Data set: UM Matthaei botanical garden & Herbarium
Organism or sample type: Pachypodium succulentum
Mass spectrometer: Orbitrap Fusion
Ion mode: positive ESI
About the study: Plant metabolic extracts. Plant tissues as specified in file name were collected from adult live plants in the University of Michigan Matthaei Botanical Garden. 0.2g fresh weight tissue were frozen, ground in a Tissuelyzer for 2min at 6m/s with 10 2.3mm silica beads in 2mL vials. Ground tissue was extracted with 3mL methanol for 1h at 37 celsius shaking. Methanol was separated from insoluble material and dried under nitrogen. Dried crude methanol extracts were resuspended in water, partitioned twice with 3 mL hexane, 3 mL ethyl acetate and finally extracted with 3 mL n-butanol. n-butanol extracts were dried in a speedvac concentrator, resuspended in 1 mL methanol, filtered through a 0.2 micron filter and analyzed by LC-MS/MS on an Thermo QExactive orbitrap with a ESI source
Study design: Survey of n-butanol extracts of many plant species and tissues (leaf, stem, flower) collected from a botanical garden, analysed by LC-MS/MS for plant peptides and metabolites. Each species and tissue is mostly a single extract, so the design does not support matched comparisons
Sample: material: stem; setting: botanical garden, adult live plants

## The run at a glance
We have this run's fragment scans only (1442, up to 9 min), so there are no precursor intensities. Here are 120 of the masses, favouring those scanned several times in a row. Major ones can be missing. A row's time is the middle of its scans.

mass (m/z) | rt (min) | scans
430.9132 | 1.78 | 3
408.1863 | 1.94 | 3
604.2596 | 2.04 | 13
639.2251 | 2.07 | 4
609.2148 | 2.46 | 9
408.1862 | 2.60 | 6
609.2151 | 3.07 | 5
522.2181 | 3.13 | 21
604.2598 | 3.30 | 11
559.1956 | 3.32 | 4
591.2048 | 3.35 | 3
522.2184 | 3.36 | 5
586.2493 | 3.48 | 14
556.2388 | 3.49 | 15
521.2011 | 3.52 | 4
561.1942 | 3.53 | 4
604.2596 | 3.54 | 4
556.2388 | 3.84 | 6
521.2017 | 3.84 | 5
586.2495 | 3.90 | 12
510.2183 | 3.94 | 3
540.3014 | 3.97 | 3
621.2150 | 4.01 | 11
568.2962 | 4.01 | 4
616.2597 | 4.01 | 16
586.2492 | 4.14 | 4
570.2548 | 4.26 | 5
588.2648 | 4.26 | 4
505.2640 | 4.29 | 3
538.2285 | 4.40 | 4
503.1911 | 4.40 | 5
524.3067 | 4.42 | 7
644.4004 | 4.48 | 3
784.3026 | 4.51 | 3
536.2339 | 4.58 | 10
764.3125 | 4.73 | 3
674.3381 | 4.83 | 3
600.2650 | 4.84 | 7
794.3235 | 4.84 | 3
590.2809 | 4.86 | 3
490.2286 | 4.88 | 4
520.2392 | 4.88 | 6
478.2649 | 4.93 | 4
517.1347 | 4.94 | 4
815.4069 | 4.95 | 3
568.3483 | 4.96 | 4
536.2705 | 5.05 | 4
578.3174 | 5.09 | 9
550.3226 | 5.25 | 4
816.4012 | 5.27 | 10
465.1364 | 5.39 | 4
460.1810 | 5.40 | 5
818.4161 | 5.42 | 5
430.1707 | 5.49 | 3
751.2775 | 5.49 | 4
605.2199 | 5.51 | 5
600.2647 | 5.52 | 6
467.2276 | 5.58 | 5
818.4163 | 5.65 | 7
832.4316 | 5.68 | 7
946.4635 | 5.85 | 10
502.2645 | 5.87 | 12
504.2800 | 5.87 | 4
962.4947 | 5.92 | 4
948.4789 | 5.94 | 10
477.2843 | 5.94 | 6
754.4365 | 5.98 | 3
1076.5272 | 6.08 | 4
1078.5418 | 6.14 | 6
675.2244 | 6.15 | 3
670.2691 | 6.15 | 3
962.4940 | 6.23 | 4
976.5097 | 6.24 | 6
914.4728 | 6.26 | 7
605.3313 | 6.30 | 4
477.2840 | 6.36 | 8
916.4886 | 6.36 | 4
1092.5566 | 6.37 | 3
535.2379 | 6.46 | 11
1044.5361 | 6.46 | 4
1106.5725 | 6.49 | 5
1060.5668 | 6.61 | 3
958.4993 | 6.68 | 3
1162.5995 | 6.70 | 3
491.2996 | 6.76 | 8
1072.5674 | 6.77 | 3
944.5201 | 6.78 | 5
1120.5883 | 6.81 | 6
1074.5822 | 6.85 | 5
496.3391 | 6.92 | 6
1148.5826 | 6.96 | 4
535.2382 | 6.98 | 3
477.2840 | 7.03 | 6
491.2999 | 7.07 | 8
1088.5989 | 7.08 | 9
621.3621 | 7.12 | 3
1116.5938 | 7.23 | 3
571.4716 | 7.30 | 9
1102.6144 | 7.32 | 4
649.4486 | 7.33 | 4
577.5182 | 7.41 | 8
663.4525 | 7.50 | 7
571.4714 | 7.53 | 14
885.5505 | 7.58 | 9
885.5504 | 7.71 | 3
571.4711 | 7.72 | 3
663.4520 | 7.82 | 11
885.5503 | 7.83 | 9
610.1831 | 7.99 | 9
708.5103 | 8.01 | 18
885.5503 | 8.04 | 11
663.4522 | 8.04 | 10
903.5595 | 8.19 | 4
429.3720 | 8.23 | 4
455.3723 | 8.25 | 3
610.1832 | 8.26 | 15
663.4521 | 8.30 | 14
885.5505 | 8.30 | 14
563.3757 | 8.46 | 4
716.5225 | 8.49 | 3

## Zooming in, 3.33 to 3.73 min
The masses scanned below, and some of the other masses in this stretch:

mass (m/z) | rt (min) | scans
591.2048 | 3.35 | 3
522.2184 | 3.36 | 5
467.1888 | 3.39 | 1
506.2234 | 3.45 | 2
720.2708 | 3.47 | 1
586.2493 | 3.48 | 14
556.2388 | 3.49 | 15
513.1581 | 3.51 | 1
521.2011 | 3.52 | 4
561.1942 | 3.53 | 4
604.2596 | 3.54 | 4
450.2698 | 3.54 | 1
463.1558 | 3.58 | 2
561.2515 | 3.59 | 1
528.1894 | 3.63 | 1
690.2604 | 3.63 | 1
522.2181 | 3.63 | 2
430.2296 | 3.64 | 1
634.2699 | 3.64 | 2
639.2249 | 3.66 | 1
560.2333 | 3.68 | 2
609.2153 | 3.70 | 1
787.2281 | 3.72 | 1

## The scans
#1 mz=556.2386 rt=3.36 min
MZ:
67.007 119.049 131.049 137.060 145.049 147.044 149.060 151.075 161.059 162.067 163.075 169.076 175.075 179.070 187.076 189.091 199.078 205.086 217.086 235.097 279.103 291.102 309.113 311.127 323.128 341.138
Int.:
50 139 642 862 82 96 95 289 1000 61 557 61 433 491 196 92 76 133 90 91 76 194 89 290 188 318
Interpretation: Tentatively COc1cc(C(OC2OC(CO)C(O)C(O)C2O)C(CO)Oc2ccc(C=CCO)cc2OC)ccc1O or a related isomer (C26H34O12, [M+NH4]+). (p = 0.53).
Peaks:
291.102 = C19H15O3+
235.097 = C13H15O4+
217.086 = C13H13O3+
205.086 = C12H13O3+
189.091 = C12H13O2+
187.076 = C12H11O2+
179.070 = C10H11O3+
175.075 = C11H11O2+
163.075 = C10H11O2+
161.059 = C10H9O2+
151.075 = C9H11O2+
149.060 = C9H9O2+
147.044 = C9H7O2+
137.060 = C8H9O2+
131.049 = C9H7O+
119.049 = C8H7O+

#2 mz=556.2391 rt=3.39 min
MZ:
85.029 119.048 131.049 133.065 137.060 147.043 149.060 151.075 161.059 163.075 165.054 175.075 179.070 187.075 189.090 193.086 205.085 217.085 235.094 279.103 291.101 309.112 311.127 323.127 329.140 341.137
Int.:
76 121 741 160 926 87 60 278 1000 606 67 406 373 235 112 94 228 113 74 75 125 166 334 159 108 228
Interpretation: Tentatively COc1cc(C(OC2OC(CO)C(O)C(O)C2O)C(CO)Oc2ccc(C=CCO)cc2OC)ccc1O or a related isomer (C26H34O12, [M+NH4]+). (p = 0.53).
Peaks:
291.101 = C19H15O3+
217.085 = C13H13O3+
205.085 = C12H13O3+
193.086 = C11H13O3+
189.090 = C12H13O2+
187.075 = C12H11O2+
179.070 = C10H11O3+
175.075 = C11H11O2+
165.054 = C9H9O3+
163.075 = C10H11O2+
161.059 = C10H9O2+
151.075 = C9H11O2+
149.060 = C9H9O2+
147.043 = C9H7O2+
137.060 = C8H9O2+
133.065 = C9H9O+
131.049 = C9H7O+
119.048 = C8H7O+
85.029 = C4H5O2+

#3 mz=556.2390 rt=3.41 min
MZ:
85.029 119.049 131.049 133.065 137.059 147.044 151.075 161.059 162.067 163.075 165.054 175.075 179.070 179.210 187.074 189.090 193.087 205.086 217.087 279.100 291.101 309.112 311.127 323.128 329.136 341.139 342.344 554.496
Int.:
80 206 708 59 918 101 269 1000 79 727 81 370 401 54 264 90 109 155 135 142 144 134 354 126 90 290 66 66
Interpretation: Tentatively COc1cc(C(OC2OC(CO)C(O)C(O)C2O)C(CO)Oc2ccc(C=CCO)cc2OC)ccc1O or a related isomer (C26H34O12, [M+NH4]+). (p = 0.53).
Peaks:
291.101 = C19H15O3+
217.087 = C13H13O3+
205.086 = C12H13O3+
193.087 = C11H13O3+
189.090 = C12H13O2+
179.070 = C10H11O3+
175.075 = C11H11O2+
165.054 = C9H9O3+
163.075 = C10H11O2+
161.059 = C10H9O2+
151.075 = C9H11O2+
147.044 = C9H7O2+
137.059 = C8H9O2+
133.065 = C9H9O+
131.049 = C9H7O+
119.049 = C8H7O+
85.029 = C4H5O2+

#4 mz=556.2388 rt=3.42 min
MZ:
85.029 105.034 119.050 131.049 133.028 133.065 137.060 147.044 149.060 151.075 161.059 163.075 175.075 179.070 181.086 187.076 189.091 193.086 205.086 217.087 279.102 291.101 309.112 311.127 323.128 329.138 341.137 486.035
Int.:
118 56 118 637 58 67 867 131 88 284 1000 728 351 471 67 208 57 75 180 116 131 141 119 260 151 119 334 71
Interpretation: Tentatively COc1cc(C(OC2OC(CO)C(O)C(O)C2O)C(CO)Oc2ccc(C=CCO)cc2OC)ccc1O or a related isomer (C26H34O12, [M+NH4]+). (p = 0.53).
Peaks:
329.138 = C19H21O5+
291.101 = C19H15O3+
279.102 = C18H15O3+
217.087 = C13H13O3+
205.086 = C12H13O3+
193.086 = C11H13O3+
189.091 = C12H13O2+
187.076 = C12H11O2+
181.086 = C10H13O3+
179.070 = C10H11O3+
175.075 = C11H11O2+
163.075 = C10H11O2+
161.059 = C10H9O2+
151.075 = C9H11O2+
149.060 = C9H9O2+
147.044 = C9H7O2+
137.060 = C8H9O2+
133.065 = C9H9O+
133.028 = C8H5O2+
131.049 = C9H7O+
119.050 = C8H7O+
105.034 = C7H5O+
85.029 = C4H5O2+

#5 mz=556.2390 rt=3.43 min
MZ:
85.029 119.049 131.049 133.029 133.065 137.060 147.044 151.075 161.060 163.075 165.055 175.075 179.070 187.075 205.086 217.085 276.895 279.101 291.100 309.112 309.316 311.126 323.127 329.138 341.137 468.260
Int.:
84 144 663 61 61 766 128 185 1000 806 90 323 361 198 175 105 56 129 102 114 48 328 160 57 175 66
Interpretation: Tentatively COc1cc(C(OC2OC(CO)C(O)C(O)C2O)C(CO)Oc2ccc(C=CCO)cc2OC)ccc1O or a related isomer (C26H34O12, [M+NH4]+). (p = 0.53).
Peaks:
468.260 = C24H38NO8+
329.138 = C19H21O5+
291.100 = C19H15O3+
279.101 = C18H15O3+
217.085 = C13H13O3+
205.086 = C12H13O3+
187.075 = C12H11O2+
179.070 = C10H11O3+
175.075 = C11H11O2+
165.055 = C9H9O3+
163.075 = C10H11O2+
161.060 = C10H9O2+
151.075 = C9H11O2+
147.044 = C9H7O2+
137.060 = C8H9O2+
133.065 = C9H9O+
133.029 = C8H5O2+
131.049 = C9H7O+
119.049 = C8H7O+
85.029 = C4H5O2+

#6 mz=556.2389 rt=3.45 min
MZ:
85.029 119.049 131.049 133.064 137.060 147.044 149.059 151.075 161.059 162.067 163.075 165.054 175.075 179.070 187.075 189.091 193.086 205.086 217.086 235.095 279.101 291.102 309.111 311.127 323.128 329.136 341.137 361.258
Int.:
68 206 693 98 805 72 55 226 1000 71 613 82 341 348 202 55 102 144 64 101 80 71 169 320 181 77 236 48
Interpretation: Tentatively COc1cc(C(OC2OC(CO)C(O)C(O)C2O)C(CO)Oc2ccc(C=CCO)cc2OC)ccc1O or a related isomer (C26H34O12, [M+NH4]+). (p = 0.53).
Peaks:
291.102 = C19H15O3+
279.101 = C18H15O3+
235.095 = C13H15O4+
217.086 = C13H13O3+
205.086 = C12H13O3+
193.086 = C11H13O3+
189.091 = C12H13O2+
187.075 = C12H11O2+
179.070 = C10H11O3+
175.075 = C11H11O2+
165.054 = C9H9O3+
163.075 = C10H11O2+
161.059 = C10H9O2+
151.075 = C9H11O2+
149.059 = C9H9O2+
147.044 = C9H7O2+
137.060 = C8H9O2+
133.064 = C9H9O+
131.049 = C9H7O+
119.049 = C8H7O+
85.029 = C4H5O2+

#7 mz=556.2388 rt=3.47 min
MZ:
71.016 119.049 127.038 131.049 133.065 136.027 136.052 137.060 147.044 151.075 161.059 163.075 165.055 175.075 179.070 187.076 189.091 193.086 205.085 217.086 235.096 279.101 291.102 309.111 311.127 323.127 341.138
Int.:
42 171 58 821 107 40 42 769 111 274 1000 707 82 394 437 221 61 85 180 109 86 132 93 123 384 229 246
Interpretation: Tentatively COc1cc(C(OC2OC(CO)C(O)C(O)C2O)C(CO)Oc2ccc(C=CCO)cc2OC)ccc1O or a related isomer (C26H34O12, [M+NH4]+). (p = 0.53).
Peaks:
291.102 = C19H15O3+
279.101 = C18H15O3+
235.096 = C13H15O4+
217.086 = C13H13O3+
205.085 = C12H13O3+
193.086 = C11H13O3+
189.091 = C12H13O2+
187.076 = C12H11O2+
179.070 = C10H11O3+
175.075 = C11H11O2+
165.055 = C9H9O3+
163.075 = C10H11O2+
161.059 = C10H9O2+
151.075 = C9H11O2+
147.044 = C9H7O2+
137.060 = C8H9O2+
133.065 = C9H9O+
131.049 = C9H7O+
127.038 = C6H7O3+
119.049 = C8H7O+

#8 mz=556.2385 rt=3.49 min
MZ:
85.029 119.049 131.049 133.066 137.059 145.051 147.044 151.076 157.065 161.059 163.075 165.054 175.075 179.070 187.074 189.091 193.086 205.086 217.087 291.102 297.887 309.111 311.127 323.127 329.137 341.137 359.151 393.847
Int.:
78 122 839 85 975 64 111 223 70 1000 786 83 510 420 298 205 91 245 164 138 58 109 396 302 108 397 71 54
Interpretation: Tentatively COc1cc(C(OC2OC(CO)C(O)C(O)C2O)C(CO)Oc2ccc(C=CCO)cc2OC)ccc1O or a related isomer (C26H34O12, [M+NH4]+). (p = 0.53).
Peaks:
329.137 = C19H21O5+
291.102 = C19H15O3+
205.086 = C12H13O3+
193.086 = C11H13O3+
189.091 = C12H13O2+
179.070 = C10H11O3+
175.075 = C11H11O2+
165.054 = C9H9O3+
163.075 = C10H11O2+
161.059 = C10H9O2+
157.065 = C11H9O+
151.076 = C9H11O2+
147.044 = C9H7O2+
137.059 = C8H9O2+
133.066 = C9H9O+
131.049 = C9H7O+
119.049 = C8H7O+
85.029 = C4H5O2+

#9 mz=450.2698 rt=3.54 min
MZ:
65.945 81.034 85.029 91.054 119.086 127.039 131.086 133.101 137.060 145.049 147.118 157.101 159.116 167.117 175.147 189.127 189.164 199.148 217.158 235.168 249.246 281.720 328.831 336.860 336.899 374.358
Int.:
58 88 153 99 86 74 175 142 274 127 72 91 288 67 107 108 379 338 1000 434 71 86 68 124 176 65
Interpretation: Likely formula C21H36O9 ([M+NH4]+, ion C21H40NO9+). (p = 0.99).
Peaks:
235.168 = C15H23O2+
217.158 = C15H21O+
199.148 = C15H19+
189.164 = C14H21+
189.127 = C13H17O+
175.147 = C13H19+
159.116 = C12H15+
157.101 = C12H13+
137.060 = C8H9O2+
133.101 = C10H13+
131.086 = C10H11+
127.039 = C6H7O3+
119.086 = C9H11+
91.054 = C7H7+
85.029 = C4H5O2+
81.034 = C5H5O+

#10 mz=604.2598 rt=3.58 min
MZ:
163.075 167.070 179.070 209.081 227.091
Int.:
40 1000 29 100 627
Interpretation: Likely formula C27H38O14 ([M+NH4]+, ion C27H42NO14+). (p = 0.98).
Peaks:
227.091 = C11H15O5+
209.081 = C11H13O4+
167.070 = C9H11O3+
Possible structures for C27H38O14 [M+NH4]+ (probability):
COc1cc(C(OC2OC(CO)C(O)C(O)C2O)C(CO)Oc2c(OC)cc(CC(O)CO)cc2OC)ccc1O (in silico): 0.14
COc1cc(C(O)C(CO)Oc2c(OC)cc(CC(O)CO)cc2OC)ccc1OC1OC(CO)C(O)C(O)C1O (in silico): 0.04
something else: 0.82

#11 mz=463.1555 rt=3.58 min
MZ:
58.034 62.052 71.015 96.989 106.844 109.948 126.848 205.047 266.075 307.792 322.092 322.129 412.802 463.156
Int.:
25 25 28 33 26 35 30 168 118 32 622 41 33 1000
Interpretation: Composition C21H28NaO10+; not identified further. This scan alone may not settle the call.

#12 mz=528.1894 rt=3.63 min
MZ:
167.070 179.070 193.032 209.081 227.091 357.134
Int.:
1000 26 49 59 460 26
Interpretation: Candidate ion formulas, none certain: C24H34NO10S+, score 0.60. Under C24H34NO10S+: assigned ions: 227.091 C11H15O5+, 209.081 C11H13O4+, 193.032 C10H9O2S+, 167.070 C9H11O3+. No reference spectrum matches.

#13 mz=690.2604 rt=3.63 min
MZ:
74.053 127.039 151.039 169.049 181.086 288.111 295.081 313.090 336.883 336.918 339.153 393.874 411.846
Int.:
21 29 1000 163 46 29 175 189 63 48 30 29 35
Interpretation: Likely formula C30H40O17 ([M+NH4]+, ion C30H44NO17+). (p = 0.82).
Peaks:
313.090 = C14H17O8+
295.081 = C14H15O7+
181.086 = C10H13O3+
169.049 = C8H9O4+
151.039 = C8H7O3+
Possible structures for C30H40O17 [M+NH4]+ (probability):
CC=C1C(OC2OC(CO)C(O)C(O)C2O)OC=C(C(=O)OC)C1C(=O)OCC1OC(OCCc2ccc(O)cc2)C(O)C(O)C1O: 0.10
something else: 0.90

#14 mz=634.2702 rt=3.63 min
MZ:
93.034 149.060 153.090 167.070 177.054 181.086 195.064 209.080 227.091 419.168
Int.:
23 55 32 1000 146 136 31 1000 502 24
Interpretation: Likely formula C28H40O15 ([M+NH4]+, ion C28H44NO15+). (p = 0.99).
Peaks:
227.091 = C11H15O5+
209.080 = C11H13O4+
181.086 = C10H13O3+
177.054 = C10H9O3+
167.070 = C9H11O3+
149.060 = C9H9O2+

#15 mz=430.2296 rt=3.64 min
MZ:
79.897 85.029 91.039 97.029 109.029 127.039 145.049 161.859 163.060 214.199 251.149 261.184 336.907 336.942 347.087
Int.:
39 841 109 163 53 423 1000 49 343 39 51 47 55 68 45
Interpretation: Likely formula C17H32O11 ([M+NH4]+, ion C17H36NO11+). (p = 0.92).
Peaks:
251.149 = C11H23O6+
163.060 = C6H11O5+
127.039 = C6H7O3+
109.029 = C6H5O2+
97.029 = C5H5O2+
91.039 = C3H7O3+
85.029 = C4H5O2+
Possible structures for C17H32O11 [M+NH4]+ (probability):
CCCCCOC1OC(CO)C(OC2OC(CO)C(O)C(O)C2O)C(O)C1O: 0.06
CCCC(C)OC1OC(COC2OC(CO)C(O)C(O)C2O)C(O)C(O)C1O: 0.04
Isopentyl gentiobioside, CC(C)CCOC1OC(COC2OC(CO)C(O)C(O)C2O)C(O)C(O)C1O: 0.03
something else: 0.87

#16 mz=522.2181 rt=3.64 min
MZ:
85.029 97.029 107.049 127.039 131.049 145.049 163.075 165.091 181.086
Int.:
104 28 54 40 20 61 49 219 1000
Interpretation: Likely formula C22H32O13 ([M+NH4]+, ion C22H36NO13+). (p = 0.99).
Peaks:
181.086 = C10H13O3+
165.091 = C10H13O2+
163.075 = C10H11O2+
107.049 = C7H7O+
85.029 = C4H5O2+

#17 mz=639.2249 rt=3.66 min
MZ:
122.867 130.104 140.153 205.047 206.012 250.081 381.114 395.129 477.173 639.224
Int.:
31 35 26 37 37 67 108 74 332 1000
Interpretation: Elutes with scan 14, and the two masses fit one molecule, C28H40O15, as [M+NH4]+ there and [M+Na]+ here. So this ion is probably C28H40NaO15+.
Peaks:
639.224 = C28H40NaO15+ (precursor)
477.173 = C22H30NaO10+
381.114 = C16H22NaO9+
250.081 = C11H15NaO5+•
205.047 = C9H10NaO4+
Possible structures for C28H40O15 [M+Na]+ (probability):
COc1cc(CC(O)CO)cc(OC)c1OC(CO)C(O)c1cc(OC)c(OC2OC(CO)C(O)C(O)C2O)c(OC)c1 (in silico): 0.15
something else: 0.85

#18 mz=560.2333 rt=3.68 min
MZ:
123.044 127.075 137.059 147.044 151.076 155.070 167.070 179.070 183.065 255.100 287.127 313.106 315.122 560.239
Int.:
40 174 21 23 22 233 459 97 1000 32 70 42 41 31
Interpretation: Likely formula C25H34O13 ([M+NH4]+, ion C25H38NO13+). (p = 0.99).
Peaks:
560.239 = C25H38NO13+ (precursor)
287.127 = C17H19O4+
183.065 = C9H11O4+
179.070 = C10H11O3+
167.070 = C9H11O3+
155.070 = C8H11O3+
127.075 = C7H11O2+

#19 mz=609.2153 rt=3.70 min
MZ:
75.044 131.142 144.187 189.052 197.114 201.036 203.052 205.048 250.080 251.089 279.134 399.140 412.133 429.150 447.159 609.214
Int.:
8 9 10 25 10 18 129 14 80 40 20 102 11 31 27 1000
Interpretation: Likely formula C27H38O14 ([M+Na]+, ion C27H38NaO14+). (p = 0.96).
Peaks:
609.214 = C27H38NaO14+ (precursor)
429.150 = C21H26NaO8+
399.140 = C20H24NaO7+
279.134 = C17H20NaO2+
251.089 = C11H16NaO5+
250.080 = C11H15NaO5+•
205.048 = C9H10NaO4+
203.052 = C6H12NaO6+
201.036 = C6H10NaO6+
189.052 = C9H10NaO3+
131.142 = C8H19O+
75.044 = C3H7O2+
Possible structures for C27H38O14 [M+Na]+ (probability):
COc1cc(C(OC2OC(CO)C(O)C(O)C2O)C(CO)Oc2c(OC)cc(CC(O)CO)cc2OC)ccc1O (in silico): 0.15
something else: 0.85

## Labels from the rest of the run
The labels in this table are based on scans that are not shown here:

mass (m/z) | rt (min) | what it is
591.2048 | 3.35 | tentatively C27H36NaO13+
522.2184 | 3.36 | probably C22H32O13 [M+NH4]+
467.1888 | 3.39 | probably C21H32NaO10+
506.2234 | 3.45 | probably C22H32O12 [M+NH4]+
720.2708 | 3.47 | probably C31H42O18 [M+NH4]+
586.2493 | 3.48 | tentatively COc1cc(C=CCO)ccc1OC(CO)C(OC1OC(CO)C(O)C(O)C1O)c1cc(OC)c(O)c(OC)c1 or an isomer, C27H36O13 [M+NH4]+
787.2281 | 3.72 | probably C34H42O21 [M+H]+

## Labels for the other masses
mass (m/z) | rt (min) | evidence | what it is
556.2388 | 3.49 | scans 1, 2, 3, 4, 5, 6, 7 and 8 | tentatively COc1cc(C(OC2OC(CO)C(O)C(O)C2O)C(CO)Oc2ccc(C=CCO)cc2OC)ccc1O or an isomer, C26H34O12 [M+NH4]+
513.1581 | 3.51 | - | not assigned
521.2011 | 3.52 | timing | probably [M+H-H2O]+ of the molecule that gives 556.2388 (C26H34O12)
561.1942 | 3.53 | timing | probably [M+Na]+ of the molecule that gives 556.2388 (C26H34O12)
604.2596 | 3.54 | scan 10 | probably C27H38O14 [M+NH4]+
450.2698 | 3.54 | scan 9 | probably C21H36O9 [M+NH4]+
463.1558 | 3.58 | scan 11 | probably C21H28NaO10+
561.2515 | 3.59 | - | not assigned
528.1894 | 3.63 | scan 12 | not assigned
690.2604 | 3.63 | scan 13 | probably C30H40O17 [M+NH4]+
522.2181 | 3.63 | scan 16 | probably C22H32O13 [M+NH4]+
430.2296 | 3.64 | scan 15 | probably C17H32O11 [M+NH4]+
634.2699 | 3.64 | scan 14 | probably C28H40O15 [M+NH4]+
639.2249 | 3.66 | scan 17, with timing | probably [M+Na]+ of the molecule that gives 634.2699 (C28H40O15)
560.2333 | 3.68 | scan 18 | probably C25H34O13 [M+NH4]+
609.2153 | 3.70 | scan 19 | probably C27H38O14 [M+Na]+

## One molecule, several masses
- At 3.49 min, 3 masses probably come from one molecule, tentatively COc1cc(C(OC2OC(CO)C(O)C(O)C2O)C(CO)Oc2ccc(C=CCO)cc2OC)ccc1O or an isomer (C26H34O12): 556.2388 [M+NH4]+, 561.1942 [M+Na]+ and 521.2011 [M+H-H2O]+.
- At 3.64 min, 2 masses probably come from one molecule, C28H40O15: 634.2699 [M+NH4]+ and 639.2249 [M+Na]+.